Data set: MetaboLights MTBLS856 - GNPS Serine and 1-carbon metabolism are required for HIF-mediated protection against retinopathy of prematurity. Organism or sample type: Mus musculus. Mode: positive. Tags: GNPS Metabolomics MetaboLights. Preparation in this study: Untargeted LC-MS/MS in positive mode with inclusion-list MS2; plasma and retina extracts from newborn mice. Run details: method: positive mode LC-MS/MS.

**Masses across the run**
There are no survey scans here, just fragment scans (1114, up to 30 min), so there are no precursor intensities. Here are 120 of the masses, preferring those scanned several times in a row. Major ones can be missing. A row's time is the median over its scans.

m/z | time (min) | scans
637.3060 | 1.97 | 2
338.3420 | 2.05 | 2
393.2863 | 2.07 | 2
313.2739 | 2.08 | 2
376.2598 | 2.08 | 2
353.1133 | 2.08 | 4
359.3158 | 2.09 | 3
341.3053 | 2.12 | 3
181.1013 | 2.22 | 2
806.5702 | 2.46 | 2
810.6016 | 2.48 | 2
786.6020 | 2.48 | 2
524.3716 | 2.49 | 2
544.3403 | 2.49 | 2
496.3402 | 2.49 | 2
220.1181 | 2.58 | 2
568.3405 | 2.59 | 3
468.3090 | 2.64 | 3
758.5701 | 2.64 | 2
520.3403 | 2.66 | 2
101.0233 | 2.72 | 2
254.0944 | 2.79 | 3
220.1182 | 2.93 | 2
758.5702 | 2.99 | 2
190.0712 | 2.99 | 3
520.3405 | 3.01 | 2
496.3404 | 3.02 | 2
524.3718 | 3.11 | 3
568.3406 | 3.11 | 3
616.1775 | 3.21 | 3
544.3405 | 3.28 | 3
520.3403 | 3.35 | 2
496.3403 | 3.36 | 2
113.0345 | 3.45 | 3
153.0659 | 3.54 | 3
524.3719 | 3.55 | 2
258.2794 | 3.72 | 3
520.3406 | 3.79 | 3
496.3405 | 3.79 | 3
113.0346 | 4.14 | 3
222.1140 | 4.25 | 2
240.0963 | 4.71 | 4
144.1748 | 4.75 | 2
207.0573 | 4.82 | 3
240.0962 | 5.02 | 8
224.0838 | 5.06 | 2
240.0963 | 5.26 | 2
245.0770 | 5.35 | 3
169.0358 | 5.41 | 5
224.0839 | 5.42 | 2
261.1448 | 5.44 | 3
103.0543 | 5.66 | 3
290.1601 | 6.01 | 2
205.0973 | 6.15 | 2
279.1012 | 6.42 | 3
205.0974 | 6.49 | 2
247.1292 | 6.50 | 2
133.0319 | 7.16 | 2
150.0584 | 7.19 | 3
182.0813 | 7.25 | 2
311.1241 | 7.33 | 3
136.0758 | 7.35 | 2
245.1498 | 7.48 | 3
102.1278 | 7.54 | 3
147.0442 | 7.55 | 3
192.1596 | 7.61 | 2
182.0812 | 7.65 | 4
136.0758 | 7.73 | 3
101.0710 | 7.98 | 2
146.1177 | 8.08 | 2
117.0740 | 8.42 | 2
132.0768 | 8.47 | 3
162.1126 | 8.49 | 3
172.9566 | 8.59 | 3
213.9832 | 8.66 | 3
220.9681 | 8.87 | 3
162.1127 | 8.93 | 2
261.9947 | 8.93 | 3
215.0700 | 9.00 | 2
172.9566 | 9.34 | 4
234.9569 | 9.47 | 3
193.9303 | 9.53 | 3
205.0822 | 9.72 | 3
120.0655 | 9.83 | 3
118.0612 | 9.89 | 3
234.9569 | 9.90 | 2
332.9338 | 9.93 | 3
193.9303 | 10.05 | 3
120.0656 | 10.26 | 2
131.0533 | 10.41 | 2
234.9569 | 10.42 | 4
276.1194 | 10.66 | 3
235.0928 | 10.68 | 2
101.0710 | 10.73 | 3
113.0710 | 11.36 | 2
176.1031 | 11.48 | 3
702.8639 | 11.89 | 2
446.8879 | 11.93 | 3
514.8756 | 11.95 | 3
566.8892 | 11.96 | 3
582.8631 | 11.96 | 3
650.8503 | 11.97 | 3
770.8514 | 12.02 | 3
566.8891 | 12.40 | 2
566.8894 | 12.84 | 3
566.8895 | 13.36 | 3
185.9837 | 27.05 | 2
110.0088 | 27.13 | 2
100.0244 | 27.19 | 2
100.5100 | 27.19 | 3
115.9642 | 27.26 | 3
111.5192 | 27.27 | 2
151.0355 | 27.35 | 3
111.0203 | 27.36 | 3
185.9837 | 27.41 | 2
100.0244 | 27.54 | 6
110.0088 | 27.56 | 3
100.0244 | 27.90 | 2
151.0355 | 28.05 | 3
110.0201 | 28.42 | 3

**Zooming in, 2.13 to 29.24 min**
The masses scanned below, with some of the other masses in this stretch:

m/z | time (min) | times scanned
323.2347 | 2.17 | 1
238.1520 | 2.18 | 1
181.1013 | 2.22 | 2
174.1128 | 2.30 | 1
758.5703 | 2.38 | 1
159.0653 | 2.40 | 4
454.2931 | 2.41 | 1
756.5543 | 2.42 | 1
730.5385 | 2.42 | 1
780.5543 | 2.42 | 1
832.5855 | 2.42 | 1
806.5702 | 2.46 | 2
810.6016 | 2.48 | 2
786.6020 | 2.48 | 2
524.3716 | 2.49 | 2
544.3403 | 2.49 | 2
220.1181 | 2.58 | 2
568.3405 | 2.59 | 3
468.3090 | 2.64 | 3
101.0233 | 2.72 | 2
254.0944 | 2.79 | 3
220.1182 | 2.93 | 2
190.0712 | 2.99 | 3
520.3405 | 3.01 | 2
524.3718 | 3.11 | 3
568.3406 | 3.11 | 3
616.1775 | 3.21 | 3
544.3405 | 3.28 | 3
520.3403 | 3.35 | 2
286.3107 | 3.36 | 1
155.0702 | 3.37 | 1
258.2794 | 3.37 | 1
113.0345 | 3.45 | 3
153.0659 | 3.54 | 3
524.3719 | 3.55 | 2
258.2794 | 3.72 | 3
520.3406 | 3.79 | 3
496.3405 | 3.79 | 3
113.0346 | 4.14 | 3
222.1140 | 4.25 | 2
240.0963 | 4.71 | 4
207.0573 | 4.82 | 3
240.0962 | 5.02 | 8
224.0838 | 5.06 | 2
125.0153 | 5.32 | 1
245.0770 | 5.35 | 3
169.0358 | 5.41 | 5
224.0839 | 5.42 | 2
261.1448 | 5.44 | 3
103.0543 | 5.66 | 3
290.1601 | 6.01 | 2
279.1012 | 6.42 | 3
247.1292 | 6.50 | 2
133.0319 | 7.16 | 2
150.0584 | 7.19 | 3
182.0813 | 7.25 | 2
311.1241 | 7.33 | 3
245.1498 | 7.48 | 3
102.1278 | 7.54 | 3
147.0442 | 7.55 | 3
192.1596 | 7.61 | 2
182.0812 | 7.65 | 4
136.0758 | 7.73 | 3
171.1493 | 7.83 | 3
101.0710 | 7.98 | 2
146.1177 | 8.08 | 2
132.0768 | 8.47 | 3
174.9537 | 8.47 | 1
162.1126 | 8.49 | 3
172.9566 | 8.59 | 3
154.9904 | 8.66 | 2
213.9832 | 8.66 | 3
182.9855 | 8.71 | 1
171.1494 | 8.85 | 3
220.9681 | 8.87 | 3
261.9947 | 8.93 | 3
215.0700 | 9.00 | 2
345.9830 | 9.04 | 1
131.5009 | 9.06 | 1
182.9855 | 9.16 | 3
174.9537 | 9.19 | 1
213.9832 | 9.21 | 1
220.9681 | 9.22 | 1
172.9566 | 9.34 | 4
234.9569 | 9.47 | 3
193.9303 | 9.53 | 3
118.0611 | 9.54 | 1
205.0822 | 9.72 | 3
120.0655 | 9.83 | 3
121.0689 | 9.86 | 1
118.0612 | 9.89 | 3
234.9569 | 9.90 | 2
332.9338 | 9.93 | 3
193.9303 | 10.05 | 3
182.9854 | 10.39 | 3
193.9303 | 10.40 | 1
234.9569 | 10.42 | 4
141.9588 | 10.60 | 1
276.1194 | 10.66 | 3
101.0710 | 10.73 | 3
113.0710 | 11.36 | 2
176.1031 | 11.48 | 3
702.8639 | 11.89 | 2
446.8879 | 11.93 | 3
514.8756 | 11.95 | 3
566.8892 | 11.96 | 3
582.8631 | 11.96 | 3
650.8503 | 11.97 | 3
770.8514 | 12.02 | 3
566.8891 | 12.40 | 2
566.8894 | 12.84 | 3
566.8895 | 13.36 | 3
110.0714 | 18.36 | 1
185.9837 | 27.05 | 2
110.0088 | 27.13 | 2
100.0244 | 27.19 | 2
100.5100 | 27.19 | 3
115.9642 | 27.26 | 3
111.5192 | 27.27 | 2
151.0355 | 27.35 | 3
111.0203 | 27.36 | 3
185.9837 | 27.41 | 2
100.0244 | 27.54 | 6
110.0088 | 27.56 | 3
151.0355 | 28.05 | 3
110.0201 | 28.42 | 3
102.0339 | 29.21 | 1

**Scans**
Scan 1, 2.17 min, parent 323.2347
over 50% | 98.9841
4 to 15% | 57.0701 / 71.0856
C16H36O4P+; most likely C16H35O4P as [M+H]+. No structure assigned. Estimated probability 0.99. Class: Organic phosphoric acids and derivatives.
Peak assignments:
  98.9841 H4O4P+
  71.0856 C5H11+
  57.0701 C4H9+

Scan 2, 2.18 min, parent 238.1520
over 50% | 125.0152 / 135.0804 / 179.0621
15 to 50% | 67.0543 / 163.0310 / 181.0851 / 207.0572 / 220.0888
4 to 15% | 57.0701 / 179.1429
Ion formula probably C14H21O3+. What was isolated is the M+1 isotope of that ion.

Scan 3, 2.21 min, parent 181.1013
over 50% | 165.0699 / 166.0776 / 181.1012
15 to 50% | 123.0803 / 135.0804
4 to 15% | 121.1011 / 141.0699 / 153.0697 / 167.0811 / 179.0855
Composition C14H13+; not identified further. Estimated probability 0.98.
Peak assignments:
  181.1012 C14H13+ precursor
  166.0776 C13H10+•
  165.0699 C13H9+ (CH4 lost)
  153.0697 C12H9+ (C2H4 lost)
  141.0699 C11H9+ (C3H4 lost)

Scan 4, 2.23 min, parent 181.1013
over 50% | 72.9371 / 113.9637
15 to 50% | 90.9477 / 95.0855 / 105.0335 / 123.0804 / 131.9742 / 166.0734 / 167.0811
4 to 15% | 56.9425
Composition C14H13+; not identified further. A better scan would help confirm this. Much of the strong signal is not assigned to this ion.

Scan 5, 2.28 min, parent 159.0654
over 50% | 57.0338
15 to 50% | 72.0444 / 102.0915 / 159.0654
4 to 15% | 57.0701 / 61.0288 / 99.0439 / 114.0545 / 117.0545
Composition C7H11O4+; not identified further. Estimated probability 1.00.
Peak assignments:
  159.0654 C7H11O4+ precursor
  117.0545 C5H9O3+ (C2H2O lost)
  99.0439 C5H7O2+ (C2H4O2 lost)
  61.0288 C2H5O2+ (C5H6O2 lost)
  57.0701 C4H9+ (C3H2O4 lost)
  57.0338 C3H5O+ (C4H6O3 lost)
Candidates, with the chance of each:
  (3-acetyloxy-2-hydroxypropyl) acetate, CC(=O)OCC(O)COC(C)=O as [M+H-H2O]+, p=0.12
  Glyceryl diacetate, CC(=O)OCC(CO)OC(C)=O as [M+H-H2O]+, p=0.11
  2-acetyloxyprop-1-enyl acetate, CC(=O)OC=C(C)OC(C)=O as [M+H]+, p=0.04
  something else, p=0.73

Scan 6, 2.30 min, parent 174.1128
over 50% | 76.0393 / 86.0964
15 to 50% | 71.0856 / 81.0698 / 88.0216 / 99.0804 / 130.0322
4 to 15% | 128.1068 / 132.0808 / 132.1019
C8H16NO3+; most likely C8H15NO3 as [M+H]+. No structure assigned. Estimated probability 0.95.
Peak assignments:
  132.1019 C6H14NO2+ (C2H2O lost)
  128.1068 C7H14NO+ (CH2O2 lost)
  99.0804 C6H11O+ (C2H5NO2 lost)
  86.0964 C5H12N+ (C3H4O3 lost)
  81.0698 C6H9+ (C2H7NO3 lost)
  76.0393 C2H6NO2+ (C6H10O lost)
  71.0856 C5H11+ (C3H5NO3 lost)

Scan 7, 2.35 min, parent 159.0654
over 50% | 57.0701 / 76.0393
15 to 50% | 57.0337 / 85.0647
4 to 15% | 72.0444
Composition C7H11O4+; not identified further. Estimated probability 0.99.
Peak assignments:
  85.0647 C5H9O+ (C2H2O3 lost)
  57.0701 C4H9+ (C3H2O4 lost)
  57.0337 C3H5O+ (C4H6O3 lost)

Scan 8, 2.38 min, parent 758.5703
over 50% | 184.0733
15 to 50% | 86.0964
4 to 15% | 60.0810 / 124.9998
[M+H]+ of PC 34:2, C42H80NO8P (rule-based lipid annotation).
Peak assignments:
  184.0733 C5H15NO4P+
  124.9998 C2H6O4P+
  86.0964 C5H12N+
  60.0810 C3H10N+

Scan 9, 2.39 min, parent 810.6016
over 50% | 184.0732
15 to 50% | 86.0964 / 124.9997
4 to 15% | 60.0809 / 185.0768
Level 3: PC 38:4 | C46H84NO8P | [M+H]+.
Peak assignments:
  184.0732 C5H15NO4P+
  124.9997 C2H6O4P+
  86.0964 C5H12N+
  60.0809 C3H10N+

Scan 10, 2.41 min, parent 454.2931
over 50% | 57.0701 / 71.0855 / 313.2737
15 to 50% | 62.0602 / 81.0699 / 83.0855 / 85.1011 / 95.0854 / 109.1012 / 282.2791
Lipid: LPE 16:0 (C21H44NO7P, [M+H]+).
Peak assignments:
  313.2737 C19H37O3+ (C2H8NO4P lost)
  282.2791 C18H36NO+ (C3H9O6P lost)
  109.1012 C8H13+
  95.0854 C7H11+
  85.1011 C6H13+
  83.0855 C6H11+
  81.0699 C6H9+
  71.0855 C5H11+
  62.0602 C2H8NO+
  57.0701 C4H9+

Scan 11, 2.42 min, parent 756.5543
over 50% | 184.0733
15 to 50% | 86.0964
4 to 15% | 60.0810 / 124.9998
PC 34:3, C42H78NO8P, [M+H]+; phosphatidylcholine by its class-specific fragments.
Peak assignments:
  184.0733 C5H15NO4P+
  124.9998 C2H6O4P+
  86.0964 C5H12N+
  60.0810 C3H10N+

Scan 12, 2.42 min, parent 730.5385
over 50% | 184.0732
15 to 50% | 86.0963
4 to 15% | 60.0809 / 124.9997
Level 3: PC 32:2 | C40H76NO8P | [M+H]+.
Peak assignments:
  184.0732 C5H15NO4P+
  124.9997 C2H6O4P+
  86.0963 C5H12N+
  60.0809 C3H10N+

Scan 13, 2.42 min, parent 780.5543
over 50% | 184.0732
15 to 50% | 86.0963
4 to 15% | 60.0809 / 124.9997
Comes out with scan 8, and together they fit one molecule, C42H80NO8P, as [M+H]+ there and [M+Na]+ here. Going by this scan only: Fragments are those of a phosphatidylcholine. Mass fits PC 36:5, C44H78NO8P, as [M+H]+.
Peak assignments:
  184.0732 C5H15NO4P+
  124.9997 C2H6O4P+
  86.0963 C5H12N+
  60.0809 C3H10N+

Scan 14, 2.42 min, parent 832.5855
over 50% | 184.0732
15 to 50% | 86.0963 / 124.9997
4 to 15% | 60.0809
Elutes with scan 9, and the two masses fit one molecule, C46H84NO8P, as [M+H]+ there and [M+Na]+ here. From this scan alone: Lipid: PC 40:7 (C48H82NO8P, [M+H]+).
Peak assignments:
  184.0732 C5H15NO4P+
  124.9997 C2H6O4P+
  86.0963 C5H12N+
  60.0809 C3H10N+

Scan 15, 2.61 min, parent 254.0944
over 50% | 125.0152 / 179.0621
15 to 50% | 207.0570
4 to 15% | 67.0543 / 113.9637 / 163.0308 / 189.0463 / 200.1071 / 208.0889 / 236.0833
Composition C13H17ClNO2+; not identified further. Estimated probability 1.00.
Peak assignments:
  236.0833 C13H15ClNO+ (H2O lost)
  208.0889 C12H15ClN+ (CH2O2 lost)
  207.0570 C12H12ClO+ (CH5NO lost)
  200.1071 C13H14NO+
  189.0463 C12H10Cl+
  179.0621 C11H12Cl+ (C2H5NO2 lost)
  163.0308 C10H8Cl+ (C3H9NO2 lost)
  125.0152 C7H6Cl+ (C6H11NO2 lost)
  67.0543 C5H7+ (C8H10ClNO2 lost)

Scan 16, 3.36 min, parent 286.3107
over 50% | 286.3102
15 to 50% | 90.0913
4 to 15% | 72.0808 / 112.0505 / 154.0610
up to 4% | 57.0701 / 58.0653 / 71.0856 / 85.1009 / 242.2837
C18H40NO+; most likely C18H40NO as [M]+. No structure assigned. Estimated probability 0.80.
Peak assignments:
  286.3102 C18H40NO+ precursor
  242.2837 C16H36N+ (C2H4O lost)
  90.0913 C4H12NO+ (C14H28 lost)
  85.1009 C6H13+
  72.0808 C4H10N+
  71.0856 C5H11+
  58.0653 C3H8N+
  57.0701 C4H9+
Candidates for C18H40NO [M]+, with the chance of each:
  2-hydroxyethyl-dimethyl-tetradecylazanium, CCCCCCCCCCCCCC[N+](C)(C)CCO, p=0.48
  something else, p=0.52

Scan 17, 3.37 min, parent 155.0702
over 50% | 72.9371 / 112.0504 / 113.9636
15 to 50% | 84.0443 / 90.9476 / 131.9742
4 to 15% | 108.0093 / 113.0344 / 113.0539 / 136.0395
Composition C8H11O3+; not identified further. Much of the strong signal is not assigned to this ion.

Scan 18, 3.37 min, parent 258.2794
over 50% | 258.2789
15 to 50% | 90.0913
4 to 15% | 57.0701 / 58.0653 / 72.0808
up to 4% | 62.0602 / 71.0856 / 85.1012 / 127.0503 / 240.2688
Tentatively dodecyl-(2-hydroxyethyl)-dimethylazanium, CCCCCCCCCCCC[N+](C)(C)CCO or a related isomer (C16H36NO, [M]+). Estimated probability 0.65. Class: Organonitrogen compounds.
Peak assignments:
  258.2789 C16H36NO+ precursor
  240.2688 C16H34N+ (H2O lost)
  90.0913 C4H12NO+ (C12H24 lost)
  85.1012 C6H13+ (C10H23NO lost)
  72.0808 C4H10N+ (C12H26O lost)
  71.0856 C5H11+ (C11H25NO lost)
  62.0602 C2H8NO+ (C14H28 lost)
  58.0653 C3H8N+
  57.0701 C4H9+

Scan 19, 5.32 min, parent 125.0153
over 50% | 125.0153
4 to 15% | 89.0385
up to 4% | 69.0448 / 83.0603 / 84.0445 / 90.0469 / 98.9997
Ion formula probably C7H6Cl+. May be an in-source fragment. Estimated probability 0.57.
Peak assignments:
  125.0153 C7H6Cl+ precursor
  98.9997 C5H4Cl+ (C2H2 lost)
  89.0385 C7H5+ (HCl lost)

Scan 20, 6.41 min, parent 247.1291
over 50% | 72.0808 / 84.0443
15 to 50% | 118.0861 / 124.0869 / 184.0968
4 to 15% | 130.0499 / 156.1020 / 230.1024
[M+H]+ of C10H18N2O5, probably gamma-glutamylvaline, CC(C)C(NC(=O)CCC(N)C(=O)O)C(=O)O. Estimated probability 0.71.
Peak assignments:
  230.1024 C10H16NO5+ (NH3 lost)
  184.0968 C9H14NO3+ (CH5NO2 lost)
  156.1020 C8H14NO2+ (C2H5NO3 lost)
  130.0499 C5H8NO3+ from *C(=O)CCC(N)C(=O)O
  118.0861 C5H12NO2+ from *NC(C(=O)O)C(C)C
  84.0443 C4H6NO+ (C6H13NO4 lost)
  72.0808 C4H10N+ valine immonium
Candidates for C10H18N2O5 [M+H]+, with the chance of each:
  gamma-glutamylvaline, CC(C)C(NC(=O)CCC(N)C(=O)O)C(=O)O, p=0.71
  2-amino-5-[[(1S)-1-carboxybutyl]amino]-5-oxopentanoic acid, CCCC(NC(=O)CCC(N)C(=O)O)C(=O)O, p=0.04
  something else, p=0.25

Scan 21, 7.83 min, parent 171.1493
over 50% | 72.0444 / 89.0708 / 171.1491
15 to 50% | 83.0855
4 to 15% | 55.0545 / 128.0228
C9H19N2O+; most likely C9H18N2O as [M+H]+. No structure assigned. Estimated probability 0.89.
Peak assignments:
  171.1491 C9H19N2O+ precursor
  89.0708 C3H9N2O+ (C6H10 lost)
  83.0855 C6H11+ (C3H8N2O lost)
  72.0444 C3H6NO+ (C6H13N lost)
  55.0545 C4H7+ (C5H12N2O lost)
Candidates for C9H18N2O [M+H]+, with the chance of each:
  3-Cyclohexyl-1,1-dimethylurea, CN(C)C(=O)NC1CCCCC1, p=0.28
  something else, p=0.72

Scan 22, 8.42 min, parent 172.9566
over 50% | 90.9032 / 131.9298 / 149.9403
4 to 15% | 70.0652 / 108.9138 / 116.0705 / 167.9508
Likely inorganic or metal-containing ion. Estimated probability 0.80.

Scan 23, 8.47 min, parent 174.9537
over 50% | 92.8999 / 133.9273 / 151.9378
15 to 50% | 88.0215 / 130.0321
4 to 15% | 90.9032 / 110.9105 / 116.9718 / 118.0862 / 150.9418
Likely inorganic or metal-containing ion. Estimated probability 0.80.

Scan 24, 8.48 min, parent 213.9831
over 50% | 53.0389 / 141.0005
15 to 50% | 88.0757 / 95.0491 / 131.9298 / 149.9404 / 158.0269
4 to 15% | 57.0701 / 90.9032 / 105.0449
Unknown.

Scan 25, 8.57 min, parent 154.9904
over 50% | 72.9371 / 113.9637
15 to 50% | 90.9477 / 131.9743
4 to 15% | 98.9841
Likely inorganic or metal-containing ion. Estimated probability 0.80.

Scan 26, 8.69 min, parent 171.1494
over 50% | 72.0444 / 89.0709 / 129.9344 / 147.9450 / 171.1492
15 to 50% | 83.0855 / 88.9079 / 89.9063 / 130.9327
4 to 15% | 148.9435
Composition C9H19N2O+; not identified further. A better scan would help confirm this.

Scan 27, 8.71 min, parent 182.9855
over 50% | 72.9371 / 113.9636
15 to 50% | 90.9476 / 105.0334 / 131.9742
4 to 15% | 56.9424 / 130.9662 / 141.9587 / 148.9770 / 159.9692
Likely inorganic or metal-containing ion. Estimated probability 0.80.

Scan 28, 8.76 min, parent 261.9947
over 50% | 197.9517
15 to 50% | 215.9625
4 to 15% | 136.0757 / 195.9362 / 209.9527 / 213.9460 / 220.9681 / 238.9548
Likely inorganic or metal-containing ion. Estimated probability 0.80.

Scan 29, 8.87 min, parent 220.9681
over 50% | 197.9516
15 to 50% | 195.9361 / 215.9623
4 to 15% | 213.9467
Likely inorganic or metal-containing ion. Estimated probability 0.80.

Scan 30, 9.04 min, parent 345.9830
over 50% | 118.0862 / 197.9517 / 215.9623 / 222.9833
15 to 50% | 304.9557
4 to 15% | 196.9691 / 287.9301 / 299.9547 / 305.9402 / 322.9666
Likely inorganic or metal-containing ion. Estimated probability 0.80.

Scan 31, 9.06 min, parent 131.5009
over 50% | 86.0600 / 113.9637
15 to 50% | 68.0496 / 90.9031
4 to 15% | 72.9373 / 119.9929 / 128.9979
Not annotated.

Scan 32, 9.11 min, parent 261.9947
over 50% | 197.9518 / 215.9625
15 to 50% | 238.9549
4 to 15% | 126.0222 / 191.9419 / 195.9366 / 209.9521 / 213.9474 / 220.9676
Likely inorganic or metal-containing ion. Estimated probability 0.80.

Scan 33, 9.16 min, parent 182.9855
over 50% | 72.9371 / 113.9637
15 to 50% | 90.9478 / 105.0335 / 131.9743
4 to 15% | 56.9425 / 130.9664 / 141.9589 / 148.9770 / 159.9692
Likely inorganic or metal-containing ion. Estimated probability 0.80.

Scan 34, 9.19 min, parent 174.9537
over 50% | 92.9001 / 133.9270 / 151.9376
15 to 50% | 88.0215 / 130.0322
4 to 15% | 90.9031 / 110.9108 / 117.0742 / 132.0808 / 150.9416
Likely inorganic or metal-containing ion. Estimated probability 0.80.

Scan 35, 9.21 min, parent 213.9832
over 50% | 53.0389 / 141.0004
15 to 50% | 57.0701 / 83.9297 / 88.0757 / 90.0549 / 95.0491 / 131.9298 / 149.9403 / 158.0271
Unassigned.

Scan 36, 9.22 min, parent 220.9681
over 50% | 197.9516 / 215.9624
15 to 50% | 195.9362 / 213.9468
Likely inorganic or metal-containing ion. Estimated probability 0.80.

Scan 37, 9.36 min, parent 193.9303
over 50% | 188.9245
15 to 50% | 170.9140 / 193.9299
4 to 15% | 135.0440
Likely inorganic or metal-containing ion. Estimated probability 0.80.

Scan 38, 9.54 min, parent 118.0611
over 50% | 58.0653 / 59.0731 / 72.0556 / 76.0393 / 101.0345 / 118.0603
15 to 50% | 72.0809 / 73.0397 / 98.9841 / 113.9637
C3H8N3O2+; most likely C3H7N3O2 as [M+H]+. No structure assigned.

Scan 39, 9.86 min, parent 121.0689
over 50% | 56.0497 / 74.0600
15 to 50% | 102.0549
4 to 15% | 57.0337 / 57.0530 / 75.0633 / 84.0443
C4H10NO3+; most likely C4H9NO3 as [M+H]+. No structure assigned. What was isolated is the M+1 isotope of that ion. Estimated probability 0.93.

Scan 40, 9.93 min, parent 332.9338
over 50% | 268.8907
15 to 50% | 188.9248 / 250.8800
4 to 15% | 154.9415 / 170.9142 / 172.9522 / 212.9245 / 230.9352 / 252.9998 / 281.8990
Likely inorganic or metal-containing ion. Estimated probability 0.80.

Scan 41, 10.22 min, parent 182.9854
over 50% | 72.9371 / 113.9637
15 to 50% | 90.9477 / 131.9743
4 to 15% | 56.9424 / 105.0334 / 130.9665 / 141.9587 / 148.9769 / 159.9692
Likely inorganic or metal-containing ion. Estimated probability 0.80.

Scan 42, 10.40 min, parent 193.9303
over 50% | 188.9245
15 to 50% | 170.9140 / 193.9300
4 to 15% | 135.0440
Likely inorganic or metal-containing ion. Estimated probability 0.80.

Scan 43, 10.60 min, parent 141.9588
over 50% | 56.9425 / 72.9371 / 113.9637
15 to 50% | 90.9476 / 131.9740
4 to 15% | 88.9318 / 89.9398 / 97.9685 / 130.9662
Likely inorganic or metal-containing ion. Estimated probability 0.80.

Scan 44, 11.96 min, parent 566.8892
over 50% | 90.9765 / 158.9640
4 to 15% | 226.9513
Likely salt cluster ion. Estimated probability 0.65.

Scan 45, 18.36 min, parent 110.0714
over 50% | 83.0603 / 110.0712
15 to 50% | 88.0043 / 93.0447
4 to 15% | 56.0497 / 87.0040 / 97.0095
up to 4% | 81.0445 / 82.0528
C5H8N3+; most likely C5H7N3 as [M+H]+. No structure assigned. Estimated probability 0.88.
Peak assignments:
  110.0712 C5H8N3+ precursor
  93.0447 C5H5N2+ (NH3 lost)
  83.0603 C4H7N2+ (HCN lost)
  81.0445 C4H5N2+ (CH3N lost)
  56.0497 C3H6N+ (C2H2N2 lost)
Candidates for C5H7N3 [M+H]+, with the chance of each:
  2-(1H-imidazol-5-yl)ethenamine, NC=Cc1cnc[nH]1, p=0.07
  3,4-diaminopyridine, N=c1cc[nH]cc1N, p=0.04
  something else, p=0.89

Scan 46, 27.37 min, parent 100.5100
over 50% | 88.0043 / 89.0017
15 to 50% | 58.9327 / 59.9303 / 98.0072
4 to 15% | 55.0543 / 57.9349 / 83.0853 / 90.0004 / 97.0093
Unknown.

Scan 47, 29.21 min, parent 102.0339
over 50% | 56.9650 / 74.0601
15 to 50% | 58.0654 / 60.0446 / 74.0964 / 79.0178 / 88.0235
Unknown.

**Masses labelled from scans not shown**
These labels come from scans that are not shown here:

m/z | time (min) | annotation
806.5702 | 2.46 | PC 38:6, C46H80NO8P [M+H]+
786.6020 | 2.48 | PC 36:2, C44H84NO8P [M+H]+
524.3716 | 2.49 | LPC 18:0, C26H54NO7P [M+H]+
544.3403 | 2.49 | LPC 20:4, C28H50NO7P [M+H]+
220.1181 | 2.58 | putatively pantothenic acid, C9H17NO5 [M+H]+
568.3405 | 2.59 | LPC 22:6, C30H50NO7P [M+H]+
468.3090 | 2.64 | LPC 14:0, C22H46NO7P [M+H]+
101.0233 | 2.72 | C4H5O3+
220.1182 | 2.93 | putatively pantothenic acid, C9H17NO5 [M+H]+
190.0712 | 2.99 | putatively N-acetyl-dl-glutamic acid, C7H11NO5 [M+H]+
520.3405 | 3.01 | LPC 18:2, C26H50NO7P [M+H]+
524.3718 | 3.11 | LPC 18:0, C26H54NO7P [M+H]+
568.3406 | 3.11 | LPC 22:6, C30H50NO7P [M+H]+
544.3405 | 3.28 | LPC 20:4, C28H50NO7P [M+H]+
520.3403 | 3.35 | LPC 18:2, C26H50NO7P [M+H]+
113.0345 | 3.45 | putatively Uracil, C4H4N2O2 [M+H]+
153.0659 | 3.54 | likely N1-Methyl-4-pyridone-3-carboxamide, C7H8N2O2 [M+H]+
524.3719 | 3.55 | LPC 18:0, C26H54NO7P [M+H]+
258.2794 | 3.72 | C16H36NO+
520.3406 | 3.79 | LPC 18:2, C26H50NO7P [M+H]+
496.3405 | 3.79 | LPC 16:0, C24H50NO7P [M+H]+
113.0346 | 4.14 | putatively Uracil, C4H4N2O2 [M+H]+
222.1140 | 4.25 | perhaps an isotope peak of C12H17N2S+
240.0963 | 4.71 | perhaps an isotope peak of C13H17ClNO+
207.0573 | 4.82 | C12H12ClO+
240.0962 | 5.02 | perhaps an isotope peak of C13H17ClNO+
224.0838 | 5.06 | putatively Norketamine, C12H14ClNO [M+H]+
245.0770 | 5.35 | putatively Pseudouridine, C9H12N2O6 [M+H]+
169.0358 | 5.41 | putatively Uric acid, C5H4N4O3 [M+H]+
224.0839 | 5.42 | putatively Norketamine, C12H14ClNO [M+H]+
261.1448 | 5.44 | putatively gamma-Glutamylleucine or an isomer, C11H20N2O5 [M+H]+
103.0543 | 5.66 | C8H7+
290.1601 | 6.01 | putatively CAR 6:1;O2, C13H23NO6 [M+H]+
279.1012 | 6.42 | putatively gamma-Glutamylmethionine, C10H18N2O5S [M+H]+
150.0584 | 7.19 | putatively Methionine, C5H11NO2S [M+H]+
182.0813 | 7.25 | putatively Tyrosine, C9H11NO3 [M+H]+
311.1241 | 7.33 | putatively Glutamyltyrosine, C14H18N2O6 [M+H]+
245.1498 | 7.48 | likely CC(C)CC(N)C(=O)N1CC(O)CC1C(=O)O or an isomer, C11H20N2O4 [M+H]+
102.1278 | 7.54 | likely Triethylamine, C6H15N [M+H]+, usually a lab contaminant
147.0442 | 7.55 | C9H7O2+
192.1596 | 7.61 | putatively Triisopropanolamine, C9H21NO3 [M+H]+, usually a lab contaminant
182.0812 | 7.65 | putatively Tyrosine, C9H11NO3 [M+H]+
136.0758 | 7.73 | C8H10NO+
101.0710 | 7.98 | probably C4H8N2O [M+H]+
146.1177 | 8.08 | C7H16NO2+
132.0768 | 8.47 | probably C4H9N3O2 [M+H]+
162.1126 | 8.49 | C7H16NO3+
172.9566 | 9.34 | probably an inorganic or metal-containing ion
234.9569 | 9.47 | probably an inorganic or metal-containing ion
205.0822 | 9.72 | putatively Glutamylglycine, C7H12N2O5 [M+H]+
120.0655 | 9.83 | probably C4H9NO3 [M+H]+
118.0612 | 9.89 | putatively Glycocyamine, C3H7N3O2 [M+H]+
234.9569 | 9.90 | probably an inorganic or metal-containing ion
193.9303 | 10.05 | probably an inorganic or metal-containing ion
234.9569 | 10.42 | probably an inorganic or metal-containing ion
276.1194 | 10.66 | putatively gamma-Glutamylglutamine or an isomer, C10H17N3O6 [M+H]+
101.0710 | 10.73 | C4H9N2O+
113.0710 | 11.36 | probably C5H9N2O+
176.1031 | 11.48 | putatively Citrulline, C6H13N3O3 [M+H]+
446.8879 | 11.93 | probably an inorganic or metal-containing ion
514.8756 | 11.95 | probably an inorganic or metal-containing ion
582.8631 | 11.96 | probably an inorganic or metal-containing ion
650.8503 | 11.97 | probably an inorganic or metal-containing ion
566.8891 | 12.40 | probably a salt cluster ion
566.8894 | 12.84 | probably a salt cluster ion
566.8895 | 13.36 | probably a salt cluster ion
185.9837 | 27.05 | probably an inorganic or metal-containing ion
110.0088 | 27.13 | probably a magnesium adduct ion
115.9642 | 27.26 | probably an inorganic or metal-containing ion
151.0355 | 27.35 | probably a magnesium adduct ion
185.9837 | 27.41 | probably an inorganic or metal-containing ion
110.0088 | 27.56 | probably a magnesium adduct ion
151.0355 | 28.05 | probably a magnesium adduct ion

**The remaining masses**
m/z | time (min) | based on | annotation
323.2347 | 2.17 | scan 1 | probably C16H35O4P [M+H]+
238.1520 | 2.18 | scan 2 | perhaps an isotope peak of C14H21O3+
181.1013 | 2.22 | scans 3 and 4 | C14H13+
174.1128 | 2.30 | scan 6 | probably C8H15NO3 [M+H]+
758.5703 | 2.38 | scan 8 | PC 34:2, C42H80NO8P [M+H]+
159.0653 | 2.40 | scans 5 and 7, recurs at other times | C7H11O4+ (perhaps background, or a peak's tail)
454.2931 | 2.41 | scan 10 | LPE 16:0, C21H44NO7P [M+H]+
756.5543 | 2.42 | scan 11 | PC 34:3, C42H78NO8P [M+H]+
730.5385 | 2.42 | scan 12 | PC 32:2, C40H76NO8P [M+H]+
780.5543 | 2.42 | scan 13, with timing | PC 36:5, C44H78NO8P [M+H]+, though it may just be [M+Na]+ of the molecule that gives 758.5703 (PC 34:2)
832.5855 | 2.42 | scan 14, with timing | PC 40:7, C48H82NO8P [M+H]+, though it may just be [M+Na]+ of the molecule that gives 810.6016 (PC 38:4)
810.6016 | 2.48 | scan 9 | PC 38:4, C46H84NO8P [M+H]+
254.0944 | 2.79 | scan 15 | C13H17ClNO2+
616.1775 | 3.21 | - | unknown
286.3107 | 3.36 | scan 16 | probably C18H40NO [M]+
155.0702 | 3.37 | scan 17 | probably C8H11O3+ (the spectrum may be mixed)
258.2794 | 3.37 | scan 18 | tentatively dodecyl-(2-hydroxyethyl)-dimethylazanium or an isomer, C16H36NO [M]+, usually a lab contaminant
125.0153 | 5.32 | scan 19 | tentatively C7H6Cl+
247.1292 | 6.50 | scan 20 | likely gamma-glutamylvaline, C10H18N2O5 [M+H]+
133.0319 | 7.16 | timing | probably [M+H-NH3]+ of the molecule that gives 150.0584 (putatively Methionine)
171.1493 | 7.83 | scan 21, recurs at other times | probably C9H18N2O [M+H]+ (perhaps background, or a peak's tail)
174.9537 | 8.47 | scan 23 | probably an inorganic or metal-containing ion
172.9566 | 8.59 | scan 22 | probably an inorganic or metal-containing ion
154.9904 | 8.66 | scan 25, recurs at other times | probably an inorganic or metal-containing ion (perhaps background, or a peak's tail)
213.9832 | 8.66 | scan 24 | unknown
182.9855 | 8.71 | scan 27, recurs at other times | probably an inorganic or metal-containing ion (perhaps background, or a peak's tail)
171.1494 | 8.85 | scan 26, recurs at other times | probably C9H19N2O+ (perhaps background, or a peak's tail)
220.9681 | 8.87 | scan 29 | probably an inorganic or metal-containing ion
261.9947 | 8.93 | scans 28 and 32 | probably an inorganic or metal-containing ion
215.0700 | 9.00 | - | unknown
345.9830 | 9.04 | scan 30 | probably an inorganic or metal-containing ion
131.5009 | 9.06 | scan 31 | unknown
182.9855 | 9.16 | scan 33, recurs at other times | probably an inorganic or metal-containing ion (perhaps background, or a peak's tail)
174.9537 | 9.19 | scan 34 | probably an inorganic or metal-containing ion
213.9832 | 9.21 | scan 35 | unknown
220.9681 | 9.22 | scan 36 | probably an inorganic or metal-containing ion
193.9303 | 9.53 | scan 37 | probably an inorganic or metal-containing ion
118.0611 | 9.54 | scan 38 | probably C3H7N3O2 [M+H]+
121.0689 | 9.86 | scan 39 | perhaps an isotope peak of C4H10NO3+
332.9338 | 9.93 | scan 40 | probably an inorganic or metal-containing ion
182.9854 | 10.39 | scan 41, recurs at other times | probably an inorganic or metal-containing ion (perhaps background, or a peak's tail)
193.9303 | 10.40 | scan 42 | probably an inorganic or metal-containing ion
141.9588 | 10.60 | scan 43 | probably an inorganic or metal-containing ion
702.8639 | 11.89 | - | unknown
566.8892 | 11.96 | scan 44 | probably a salt cluster ion
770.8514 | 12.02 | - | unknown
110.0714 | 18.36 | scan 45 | probably C5H7N3 [M+H]+
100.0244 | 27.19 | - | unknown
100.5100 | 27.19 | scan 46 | unknown
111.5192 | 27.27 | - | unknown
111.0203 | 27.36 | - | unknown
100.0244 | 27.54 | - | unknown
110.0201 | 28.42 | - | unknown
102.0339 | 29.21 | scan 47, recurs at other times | unknown (perhaps background, or a peak's tail)

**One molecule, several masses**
- At 7.19 min, 2 masses probably come from one molecule, putatively Methionine (C5H11NO2S): 150.0584 [M+H]+ and 133.0319 [M+H-NH3]+.